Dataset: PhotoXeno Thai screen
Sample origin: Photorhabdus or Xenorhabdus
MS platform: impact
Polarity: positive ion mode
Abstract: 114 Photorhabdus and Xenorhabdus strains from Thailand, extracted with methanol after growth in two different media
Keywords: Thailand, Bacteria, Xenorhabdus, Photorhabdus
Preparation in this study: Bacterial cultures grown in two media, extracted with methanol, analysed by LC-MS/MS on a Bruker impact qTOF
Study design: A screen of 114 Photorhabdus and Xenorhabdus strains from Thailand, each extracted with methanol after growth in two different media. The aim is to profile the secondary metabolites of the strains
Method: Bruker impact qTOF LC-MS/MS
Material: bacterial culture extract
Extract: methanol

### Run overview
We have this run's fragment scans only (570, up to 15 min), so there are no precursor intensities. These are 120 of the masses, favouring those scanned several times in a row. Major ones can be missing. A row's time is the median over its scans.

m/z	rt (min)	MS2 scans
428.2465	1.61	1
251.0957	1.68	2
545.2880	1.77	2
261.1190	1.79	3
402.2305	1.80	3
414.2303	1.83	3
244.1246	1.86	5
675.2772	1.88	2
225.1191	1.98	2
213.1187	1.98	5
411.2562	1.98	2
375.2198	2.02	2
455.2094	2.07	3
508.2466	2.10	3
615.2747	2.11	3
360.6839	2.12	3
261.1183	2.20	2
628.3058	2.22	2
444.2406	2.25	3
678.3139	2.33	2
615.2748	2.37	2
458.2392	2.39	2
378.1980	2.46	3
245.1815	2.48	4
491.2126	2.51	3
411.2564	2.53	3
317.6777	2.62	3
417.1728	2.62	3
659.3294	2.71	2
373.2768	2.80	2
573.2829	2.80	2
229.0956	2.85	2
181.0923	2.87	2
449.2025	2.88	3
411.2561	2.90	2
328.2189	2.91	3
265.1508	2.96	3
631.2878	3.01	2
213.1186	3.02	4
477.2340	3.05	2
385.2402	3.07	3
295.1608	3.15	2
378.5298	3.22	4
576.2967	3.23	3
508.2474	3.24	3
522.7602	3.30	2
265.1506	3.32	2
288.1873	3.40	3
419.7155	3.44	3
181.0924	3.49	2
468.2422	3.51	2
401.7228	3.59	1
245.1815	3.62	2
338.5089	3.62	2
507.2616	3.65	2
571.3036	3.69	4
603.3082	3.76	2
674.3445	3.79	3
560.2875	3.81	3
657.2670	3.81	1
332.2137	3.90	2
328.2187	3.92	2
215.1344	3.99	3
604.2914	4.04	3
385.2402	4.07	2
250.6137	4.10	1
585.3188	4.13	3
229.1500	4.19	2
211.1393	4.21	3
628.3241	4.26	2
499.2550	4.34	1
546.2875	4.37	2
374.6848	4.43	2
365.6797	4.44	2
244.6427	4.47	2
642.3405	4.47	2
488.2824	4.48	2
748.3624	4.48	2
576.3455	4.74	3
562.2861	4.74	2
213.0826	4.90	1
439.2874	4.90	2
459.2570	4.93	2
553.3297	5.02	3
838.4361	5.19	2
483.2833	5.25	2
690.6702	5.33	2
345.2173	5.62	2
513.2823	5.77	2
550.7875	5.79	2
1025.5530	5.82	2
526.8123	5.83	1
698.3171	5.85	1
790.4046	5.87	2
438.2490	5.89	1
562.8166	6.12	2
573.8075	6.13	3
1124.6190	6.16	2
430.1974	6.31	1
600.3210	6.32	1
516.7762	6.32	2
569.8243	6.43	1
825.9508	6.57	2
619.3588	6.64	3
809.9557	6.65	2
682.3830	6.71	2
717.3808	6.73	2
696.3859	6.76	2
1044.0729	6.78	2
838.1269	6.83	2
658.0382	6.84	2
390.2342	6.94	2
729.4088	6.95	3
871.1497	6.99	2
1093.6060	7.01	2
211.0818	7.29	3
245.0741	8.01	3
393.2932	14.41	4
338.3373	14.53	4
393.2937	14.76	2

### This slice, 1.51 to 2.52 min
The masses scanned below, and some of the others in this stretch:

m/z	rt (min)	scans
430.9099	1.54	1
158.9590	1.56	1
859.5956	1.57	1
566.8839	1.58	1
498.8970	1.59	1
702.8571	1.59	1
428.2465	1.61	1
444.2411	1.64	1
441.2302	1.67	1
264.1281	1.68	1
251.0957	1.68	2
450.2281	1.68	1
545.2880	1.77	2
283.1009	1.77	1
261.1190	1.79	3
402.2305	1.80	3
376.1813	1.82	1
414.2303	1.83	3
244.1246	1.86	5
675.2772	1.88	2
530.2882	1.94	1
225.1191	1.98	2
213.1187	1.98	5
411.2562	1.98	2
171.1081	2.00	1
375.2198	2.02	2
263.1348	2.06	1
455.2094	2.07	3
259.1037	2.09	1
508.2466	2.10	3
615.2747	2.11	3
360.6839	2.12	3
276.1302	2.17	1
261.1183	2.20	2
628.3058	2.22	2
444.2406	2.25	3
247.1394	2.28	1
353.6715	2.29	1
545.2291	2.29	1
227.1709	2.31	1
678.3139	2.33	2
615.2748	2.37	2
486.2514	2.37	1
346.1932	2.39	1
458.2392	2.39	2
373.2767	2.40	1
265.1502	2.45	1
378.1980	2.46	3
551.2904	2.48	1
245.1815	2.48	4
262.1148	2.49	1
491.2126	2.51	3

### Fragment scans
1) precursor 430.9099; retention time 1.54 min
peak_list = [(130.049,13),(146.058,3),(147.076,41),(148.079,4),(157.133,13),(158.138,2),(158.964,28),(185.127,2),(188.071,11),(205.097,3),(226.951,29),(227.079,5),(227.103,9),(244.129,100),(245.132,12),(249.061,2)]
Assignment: Reads as salt cluster ion. A better scan would help confirm this.

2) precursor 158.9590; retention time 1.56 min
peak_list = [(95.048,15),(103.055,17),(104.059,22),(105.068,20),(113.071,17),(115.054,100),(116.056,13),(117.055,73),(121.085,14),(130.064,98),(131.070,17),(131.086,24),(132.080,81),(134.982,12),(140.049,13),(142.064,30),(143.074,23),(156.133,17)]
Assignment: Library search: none. No confident formula.

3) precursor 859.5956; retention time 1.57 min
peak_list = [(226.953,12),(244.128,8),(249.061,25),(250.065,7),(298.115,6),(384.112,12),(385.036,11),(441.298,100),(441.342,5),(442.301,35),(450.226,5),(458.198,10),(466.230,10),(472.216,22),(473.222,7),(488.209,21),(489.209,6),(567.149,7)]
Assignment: Best ion formula, uncertain: C52H84NaO8+. A better scan would help confirm this.
Structure candidates for C26H42O4 [2M+Na]+, most likely first:
  Diisononyl phthalate, CC(C)CCCCCCOC(=O)c1ccccc1C(=O)OCCCCCCC(C)C, p=0.29
  Dinonyl phthalate, CCCCCCCCCOC(=O)c1ccccc1C(=O)OCCCCCCCCC, p=0.05
  bis(2-ethylheptyl) benzene-1,2-dicarboxylate, CCCCCC(CC)COC(=O)c1ccccc1C(=O)OCC(CC)CCCCC, p=0.04
  bis(2,6-dimethylheptyl) benzene-1,2-dicarboxylate, CC(C)CCCC(C)COC(=O)c1ccccc1C(=O)OCC(C)CCCC(C)C, p=0.04
  Di(2,6-dimethyl-4-heptyl) phthalate, CC(C)CC(CC(C)C)OC(=O)c1ccccc1C(=O)OC(CC(C)C)CC(C)C, p=0.03
  other, p=0.55
Peak assignments:
  m/z 249.061 C9H13O8+

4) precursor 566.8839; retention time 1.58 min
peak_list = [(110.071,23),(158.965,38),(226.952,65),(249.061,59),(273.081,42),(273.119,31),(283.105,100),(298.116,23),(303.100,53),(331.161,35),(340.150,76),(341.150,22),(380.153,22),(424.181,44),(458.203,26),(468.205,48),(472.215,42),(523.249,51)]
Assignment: Reads as salt cluster ion. A better scan would help confirm this.

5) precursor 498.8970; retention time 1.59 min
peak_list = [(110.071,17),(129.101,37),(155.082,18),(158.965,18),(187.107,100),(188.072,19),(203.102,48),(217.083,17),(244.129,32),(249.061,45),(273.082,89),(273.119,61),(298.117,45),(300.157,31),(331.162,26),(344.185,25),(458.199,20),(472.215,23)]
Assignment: Reads as salt cluster ion. A better scan would help confirm this.

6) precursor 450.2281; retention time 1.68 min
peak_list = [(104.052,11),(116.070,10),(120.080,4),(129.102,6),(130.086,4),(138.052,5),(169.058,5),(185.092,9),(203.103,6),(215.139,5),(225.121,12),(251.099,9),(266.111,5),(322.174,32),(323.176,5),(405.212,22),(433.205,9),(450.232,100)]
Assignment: Likely formula C19H33N5O6 ([M+Na]+, ion C19H33N5NaO6+). This ion alone may not settle the call.
Peak assignments:
  m/z 116.070 C5H10NO2+
  m/z 130.086 C6H12NO2+
  m/z 138.052 C5H9NNaO2+
  m/z 405.212 C18H30N4NaO5+ (loss of CH3NO)
  m/z 433.205 C19H30N4NaO6+ (loss of NH3)
  m/z 450.232 C19H33N5NaO6+ (precursor)

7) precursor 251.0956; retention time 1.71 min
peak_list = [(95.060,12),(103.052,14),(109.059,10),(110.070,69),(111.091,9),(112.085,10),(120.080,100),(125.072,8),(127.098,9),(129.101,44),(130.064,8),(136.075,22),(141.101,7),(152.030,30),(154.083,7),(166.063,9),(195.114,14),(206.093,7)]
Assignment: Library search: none. Ranked ion formulas (unconfirmed): C11H15N4OS+, score 0.12.

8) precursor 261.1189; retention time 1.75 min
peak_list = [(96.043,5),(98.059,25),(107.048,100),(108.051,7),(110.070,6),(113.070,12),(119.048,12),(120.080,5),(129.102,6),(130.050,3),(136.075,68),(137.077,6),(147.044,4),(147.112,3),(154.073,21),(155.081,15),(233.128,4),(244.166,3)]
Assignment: Likely cyclo(tyrosyl-prolyl), O=C1NC(Cc2ccc(O)cc2)C(=O)N2CCCC12 or a close isomer (C14H16N2O3, [M+H]+). Class: Carboxylic acids and derivatives.
Peak assignments:
  m/z 96.043 C5H6NO+ (loss of C9H11NO2)
  m/z 98.059 C5H8NO+ (loss of C9H9NO2)
  m/z 107.048 C7H7O+ (loss of C7H10N2O2)
  m/z 113.070 C5H9N2O+ (loss of C9H8O2)
  m/z 119.048 C8H7O+ (loss of C6H10N2O2)
  m/z 136.075 C8H10NO+ (loss of C6H7NO2)
  m/z 147.044 C9H7O2+ (loss of C5H10N2O)
  m/z 155.081 C7H11N2O2+ (loss of C7H6O)

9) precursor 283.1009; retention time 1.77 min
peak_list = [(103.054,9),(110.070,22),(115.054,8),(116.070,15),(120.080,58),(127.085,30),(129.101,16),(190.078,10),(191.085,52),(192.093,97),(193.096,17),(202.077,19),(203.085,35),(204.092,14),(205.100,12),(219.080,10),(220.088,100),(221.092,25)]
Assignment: Appears at about the same time as scan 8, and the two masses fit one molecule, C14H16N2O3, as [M+H]+ there and [M+Na]+ here. The ion is then C14H16N2NaO3+.

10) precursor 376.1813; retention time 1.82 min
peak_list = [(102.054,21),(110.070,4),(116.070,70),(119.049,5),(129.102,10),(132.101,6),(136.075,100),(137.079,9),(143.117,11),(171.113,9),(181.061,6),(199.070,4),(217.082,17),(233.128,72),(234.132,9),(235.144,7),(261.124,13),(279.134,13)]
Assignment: Tentatively Pro-Tyr-Pro, O=C(NC(Cc1ccc(O)cc1)C(=O)N1CCCC1C(=O)O)C1CCCN1 or a related isomer (C19H25N3O5, [M+H]+).
Peak assignments:
  m/z 102.054 C4H8NO2+
  m/z 110.070 C5H8N3+
  m/z 116.070 C5H10NO2+
  m/z 119.049 C8H7O+
  m/z 132.101 C6H14NO2+
  m/z 136.075 C8H10NO+
  m/z 143.117 C7H15N2O+
  m/z 171.113 C8H15N2O2+
  m/z 181.061 C8H9N2O3+ (loss of C11H17NO2)
  m/z 199.070 C8H11N2O4+ (loss of C11H15NO)
  m/z 217.082 C8H13N2O5+ (loss of C11H13N)
  m/z 235.144 C13H19N2O2+ (loss of C6H7NO3)
  m/z 261.124 C14H17N2O3+ (loss of C5H9NO2)
  m/z 279.134 C14H19N2O4+ (loss of C5H7NO)

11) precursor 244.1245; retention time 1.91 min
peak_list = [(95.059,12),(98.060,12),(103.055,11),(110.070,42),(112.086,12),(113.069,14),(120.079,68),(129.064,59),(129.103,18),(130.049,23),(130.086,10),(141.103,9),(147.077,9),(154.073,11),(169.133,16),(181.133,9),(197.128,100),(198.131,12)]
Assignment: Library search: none. No confident formula. By mass alone: 141.103 C7H13N2O+.

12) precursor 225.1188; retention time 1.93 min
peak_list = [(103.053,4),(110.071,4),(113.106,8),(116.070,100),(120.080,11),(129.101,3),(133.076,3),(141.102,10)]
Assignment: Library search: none. No confident formula. By mass alone: 116.070 C5H10NO2+, 113.106 C6H13N2+.

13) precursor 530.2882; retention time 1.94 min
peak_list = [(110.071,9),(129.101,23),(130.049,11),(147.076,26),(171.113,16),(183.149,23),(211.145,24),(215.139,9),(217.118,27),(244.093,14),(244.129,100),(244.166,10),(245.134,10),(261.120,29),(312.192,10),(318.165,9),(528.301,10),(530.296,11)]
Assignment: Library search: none. No confident formula.

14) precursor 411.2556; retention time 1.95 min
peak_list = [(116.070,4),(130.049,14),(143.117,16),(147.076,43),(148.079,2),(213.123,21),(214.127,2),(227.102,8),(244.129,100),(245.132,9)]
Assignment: Likely formula C20H34N4O5 ([M+H]+, ion C20H35N4O5+).
Structure candidates for C20H34N4O5 [M+H]+, most likely first:
  CC(C)C(N)C(=O)NC(C(=O)N1CCCC1C(=O)N1CCCC1C(=O)O)C(C)C, p=0.16
  other, p=0.84
Peak assignments:
  m/z 130.049 C5H8NO3+
  m/z 143.117 C7H15N2O+
  m/z 147.076 C5H11N2O3+
  m/z 213.123 C10H17N2O3+ (loss of C10H18N2O2)
  m/z 227.102 C10H15N2O4+ (loss of C10H20N2O)

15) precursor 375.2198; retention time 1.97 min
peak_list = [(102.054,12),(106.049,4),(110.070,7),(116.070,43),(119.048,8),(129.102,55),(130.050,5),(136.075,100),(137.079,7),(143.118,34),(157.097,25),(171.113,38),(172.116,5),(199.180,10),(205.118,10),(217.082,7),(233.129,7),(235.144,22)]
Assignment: Best ion formula, uncertain: C16H31N4O6+. A better scan would help confirm this.
Peak assignments:
  m/z 102.054 C4H8NO2+
  m/z 106.049 C3H8NO3+
  m/z 110.070 C5H8N3+
  m/z 116.070 C5H10NO2+
  m/z 119.048 C8H7O+
  m/z 130.050 C5H8NO3+
  m/z 136.075 C8H10NO+
  m/z 143.118 C7H15N2O+
  m/z 157.097 C7H13N2O2+
  m/z 171.113 C8H15N2O2+
  m/z 199.180 C11H23N2O+ (loss of C5H8N2O5)
  m/z 205.118 C8H17N2O4+ (loss of C8H14N2O2)
  m/z 217.082 C8H13N2O5+ (loss of C8H18N2O)
  m/z 233.129 C13H17N2O2+
  m/z 235.144 C13H19N2O2+

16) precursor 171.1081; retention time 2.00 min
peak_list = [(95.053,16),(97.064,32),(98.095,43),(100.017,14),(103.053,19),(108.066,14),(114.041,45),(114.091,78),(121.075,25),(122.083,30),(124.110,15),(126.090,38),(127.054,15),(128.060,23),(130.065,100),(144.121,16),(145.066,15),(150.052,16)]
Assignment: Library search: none. No confident formula.

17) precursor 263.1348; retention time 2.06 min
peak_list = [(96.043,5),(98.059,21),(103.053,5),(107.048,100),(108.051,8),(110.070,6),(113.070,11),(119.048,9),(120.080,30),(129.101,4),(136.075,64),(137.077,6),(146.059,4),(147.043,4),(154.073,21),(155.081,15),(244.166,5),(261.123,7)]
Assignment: Best ion formula, uncertain: C14H19N2O3+. This spectrum alone may not be enough to confirm it.
Structure candidates for C14H18N2O3 [M+H]+, most likely first:
  COc1cc(C=CC(=O)N2CCNCC2)ccc1O, p=0.15
  other, p=0.85
Peak assignments:
  m/z 96.043 C5H6NO+ (loss of C9H13NO2)
  m/z 98.059 C5H8NO+ (loss of C9H11NO2)
  m/z 103.053 C8H7+ (loss of C6H12N2O3)
  m/z 107.048 C7H7O+ (loss of C7H12N2O2)
  m/z 113.070 C5H9N2O+ (loss of C9H10O2)
  m/z 119.048 C8H7O+ (loss of C6H12N2O2)
  m/z 136.075 C8H10NO+ (loss of C6H9NO2)
  m/z 147.043 C9H7O2+ (loss of C5H12N2O)
  m/z 155.081 C7H11N2O2+ (loss of C7H8O)

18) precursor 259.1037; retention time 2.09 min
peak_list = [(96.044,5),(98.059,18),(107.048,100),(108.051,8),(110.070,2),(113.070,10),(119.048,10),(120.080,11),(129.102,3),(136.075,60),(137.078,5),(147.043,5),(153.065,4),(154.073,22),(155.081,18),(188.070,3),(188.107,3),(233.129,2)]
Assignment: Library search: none. Ranked ion formulas (unconfirmed): C14H15N2O3+, score 0.10.

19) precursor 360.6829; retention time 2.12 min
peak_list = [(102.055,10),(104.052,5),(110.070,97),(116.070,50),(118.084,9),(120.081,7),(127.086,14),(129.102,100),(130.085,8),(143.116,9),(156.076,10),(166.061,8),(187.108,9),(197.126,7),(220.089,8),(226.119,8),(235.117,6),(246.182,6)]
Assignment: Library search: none. No confident formula. By mass alone: 118.084 C5H12NO2+, 116.070 C5H10NO2+, 102.055 C4H8NO2+.

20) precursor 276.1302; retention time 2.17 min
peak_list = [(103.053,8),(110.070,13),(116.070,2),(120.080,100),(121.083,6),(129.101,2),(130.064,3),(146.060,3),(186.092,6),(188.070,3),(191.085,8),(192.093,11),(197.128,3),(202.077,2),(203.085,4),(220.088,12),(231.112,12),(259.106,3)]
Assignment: Tentatively Cyclo(S-Phe-S-Gln), NC(=O)CCC1NC(=O)C(Cc2ccccc2)NC1=O or a related isomer (C14H17N3O3, [M+H]+). A better scan would help confirm this.
Peak assignments:
  m/z 103.053 C8H7+ (loss of C6H11N3O3)
  m/z 110.070 C5H8N3+ (loss of C9H10O3)
  m/z 186.092 C12H12NO+ (loss of C2H6N2O2)
  m/z 231.112 C13H15N2O2+ (loss of CH3NO)

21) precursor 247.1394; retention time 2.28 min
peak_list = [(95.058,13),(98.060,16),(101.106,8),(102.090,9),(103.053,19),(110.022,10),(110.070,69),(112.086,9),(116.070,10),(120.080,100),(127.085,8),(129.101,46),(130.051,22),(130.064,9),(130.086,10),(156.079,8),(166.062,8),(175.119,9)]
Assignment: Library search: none. Ranked ion formulas (unconfirmed): C9H19N4O4+, score 0.13. By mass alone: 116.070 C5H10NO2+, 101.106 C5H13N2+.

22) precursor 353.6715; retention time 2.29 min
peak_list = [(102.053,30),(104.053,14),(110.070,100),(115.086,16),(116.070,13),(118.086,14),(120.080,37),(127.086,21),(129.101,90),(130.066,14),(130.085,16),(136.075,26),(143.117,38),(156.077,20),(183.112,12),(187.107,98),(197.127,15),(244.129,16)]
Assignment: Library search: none. No confident formula. By mass alone: 118.086 C5H12NO2+, 116.070 C5H10NO2+, 115.086 C5H11N2O+, 102.053 C4H8NO2+.

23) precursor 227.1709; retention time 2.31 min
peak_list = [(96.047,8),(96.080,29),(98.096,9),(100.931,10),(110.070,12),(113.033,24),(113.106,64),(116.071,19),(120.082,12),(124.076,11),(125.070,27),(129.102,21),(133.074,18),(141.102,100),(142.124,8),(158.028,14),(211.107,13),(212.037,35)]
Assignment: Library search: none. No confident formula.

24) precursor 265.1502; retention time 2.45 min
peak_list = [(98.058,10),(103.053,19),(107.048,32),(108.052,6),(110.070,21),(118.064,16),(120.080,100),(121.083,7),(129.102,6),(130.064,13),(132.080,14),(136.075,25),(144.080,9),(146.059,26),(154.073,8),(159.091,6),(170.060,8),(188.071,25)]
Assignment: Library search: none. Ranked ion formulas (unconfirmed): C14H21N2O3+, score 0.12.

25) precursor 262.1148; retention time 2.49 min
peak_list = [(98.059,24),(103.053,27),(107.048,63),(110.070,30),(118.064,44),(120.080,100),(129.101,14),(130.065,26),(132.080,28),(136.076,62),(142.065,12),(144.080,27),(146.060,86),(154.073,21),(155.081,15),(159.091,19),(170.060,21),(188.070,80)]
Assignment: Likely Glycyl-tryptophan, NCC(=O)NC(Cc1c[nH]c2ccccc12)C(=O)O or a close isomer (C13H15N3O3, [M+H]+). Class: Carboxylic acids and derivatives.
Peak assignments:
  m/z 98.059 C5H8NO+ (loss of C8H8N2O2)
  m/z 103.053 C8H7+ (loss of C5H9N3O3)
  m/z 107.048 C7H7O+ (loss of C6H9N3O2)
  m/z 110.070 C5H8N3+ (loss of C8H8O3)
  m/z 118.064 C8H8N+ (loss of C5H8N2O3)
  m/z 130.065 C9H8N+ (loss of C4H8N2O3)
  m/z 132.080 C9H10N+ (loss of C4H6N2O3)
  m/z 136.076 C8H10NO+ (loss of C5H6N2O2)
  m/z 142.065 C10H8N+ (loss of C3H8N2O3)
  m/z 144.080 C10H10N+ (loss of C3H6N2O3)
  m/z 146.060 C9H8NO+ (loss of C4H8N2O2)
  m/z 155.081 C7H11N2O2+ (loss of C6H5NO)
  m/z 159.091 C10H11N2+ (loss of C3H5NO3)
  m/z 170.060 C11H8NO+ (loss of C2H8N2O2)
  m/z 188.070 C11H10NO2+ (loss of C2H6N2O)

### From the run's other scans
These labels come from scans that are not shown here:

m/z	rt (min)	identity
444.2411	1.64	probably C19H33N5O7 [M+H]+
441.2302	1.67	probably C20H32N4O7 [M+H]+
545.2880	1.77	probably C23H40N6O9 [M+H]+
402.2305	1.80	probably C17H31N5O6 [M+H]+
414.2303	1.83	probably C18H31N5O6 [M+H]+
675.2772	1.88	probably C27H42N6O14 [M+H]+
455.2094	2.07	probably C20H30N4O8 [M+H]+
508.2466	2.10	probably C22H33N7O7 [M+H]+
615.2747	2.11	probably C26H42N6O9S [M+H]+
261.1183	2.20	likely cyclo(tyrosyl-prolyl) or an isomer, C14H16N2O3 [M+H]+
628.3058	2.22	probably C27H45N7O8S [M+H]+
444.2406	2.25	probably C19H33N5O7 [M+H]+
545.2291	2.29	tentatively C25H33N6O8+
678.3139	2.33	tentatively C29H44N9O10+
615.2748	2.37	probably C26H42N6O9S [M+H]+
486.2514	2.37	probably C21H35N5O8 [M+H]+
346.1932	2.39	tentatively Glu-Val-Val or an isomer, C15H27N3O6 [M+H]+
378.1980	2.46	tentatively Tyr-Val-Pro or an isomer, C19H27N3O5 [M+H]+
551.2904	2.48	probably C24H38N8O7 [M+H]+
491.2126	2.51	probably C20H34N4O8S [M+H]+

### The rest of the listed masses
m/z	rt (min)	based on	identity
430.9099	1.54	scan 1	probably a salt cluster ion
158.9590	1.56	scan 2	unlabelled
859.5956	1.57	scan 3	tentatively C52H84NaO8+
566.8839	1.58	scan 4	probably a salt cluster ion
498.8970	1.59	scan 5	probably a salt cluster ion
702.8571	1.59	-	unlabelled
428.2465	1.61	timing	probably [M+H]+ of the molecule that gives 450.2281 (C19H33N5O6)
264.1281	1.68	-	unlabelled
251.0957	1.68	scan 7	unlabelled
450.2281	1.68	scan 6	probably C19H33N5O6 [M+Na]+
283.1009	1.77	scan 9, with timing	probably [M+Na]+ of the molecule that gives 261.1190 (likely cyclo(tyrosyl-prolyl) or an isomer)
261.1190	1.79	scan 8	likely cyclo(tyrosyl-prolyl) or an isomer, C14H16N2O3 [M+H]+
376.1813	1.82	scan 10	tentatively Pro-Tyr-Pro or an isomer, C19H25N3O5 [M+H]+
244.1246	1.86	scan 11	unlabelled
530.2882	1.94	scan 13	unlabelled
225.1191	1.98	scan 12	unlabelled
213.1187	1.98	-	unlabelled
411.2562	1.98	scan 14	probably C20H34N4O5 [M+H]+
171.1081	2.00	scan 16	unlabelled
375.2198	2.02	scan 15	tentatively C16H31N4O6+
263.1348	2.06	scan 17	tentatively C14H19N2O3+
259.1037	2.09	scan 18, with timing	probably [M+H-NH3]+ of the molecule that gives 276.1302 (tentatively Cyclo(S-Phe-S-Gln) or an isomer)
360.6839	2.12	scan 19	unlabelled
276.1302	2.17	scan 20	tentatively Cyclo(S-Phe-S-Gln) or an isomer, C14H17N3O3 [M+H]+
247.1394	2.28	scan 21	unlabelled
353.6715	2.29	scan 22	unlabelled
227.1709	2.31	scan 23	unlabelled
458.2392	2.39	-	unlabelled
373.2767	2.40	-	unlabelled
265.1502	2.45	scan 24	unlabelled
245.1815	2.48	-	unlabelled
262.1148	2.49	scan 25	likely Glycyl-tryptophan or an isomer, C13H15N3O3 [M+H]+

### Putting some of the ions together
- At 1.68 min, 2 masses probably come from one molecule, C19H33N5O6: 450.2281 [M+Na]+ and 428.2465 [M+H]+.
- At 1.79 min, 2 masses probably come from one molecule, likely cyclo(tyrosyl-prolyl) or an isomer (C14H16N2O3): 261.1190 [M+H]+ and 283.1009 [M+Na]+.
- At 2.17 min, 2 masses probably come from one molecule, tentatively Cyclo(S-Phe-S-Gln) or an isomer (C14H17N3O3): 276.1302 [M+H]+ and 259.1037 [M+H-NH3]+.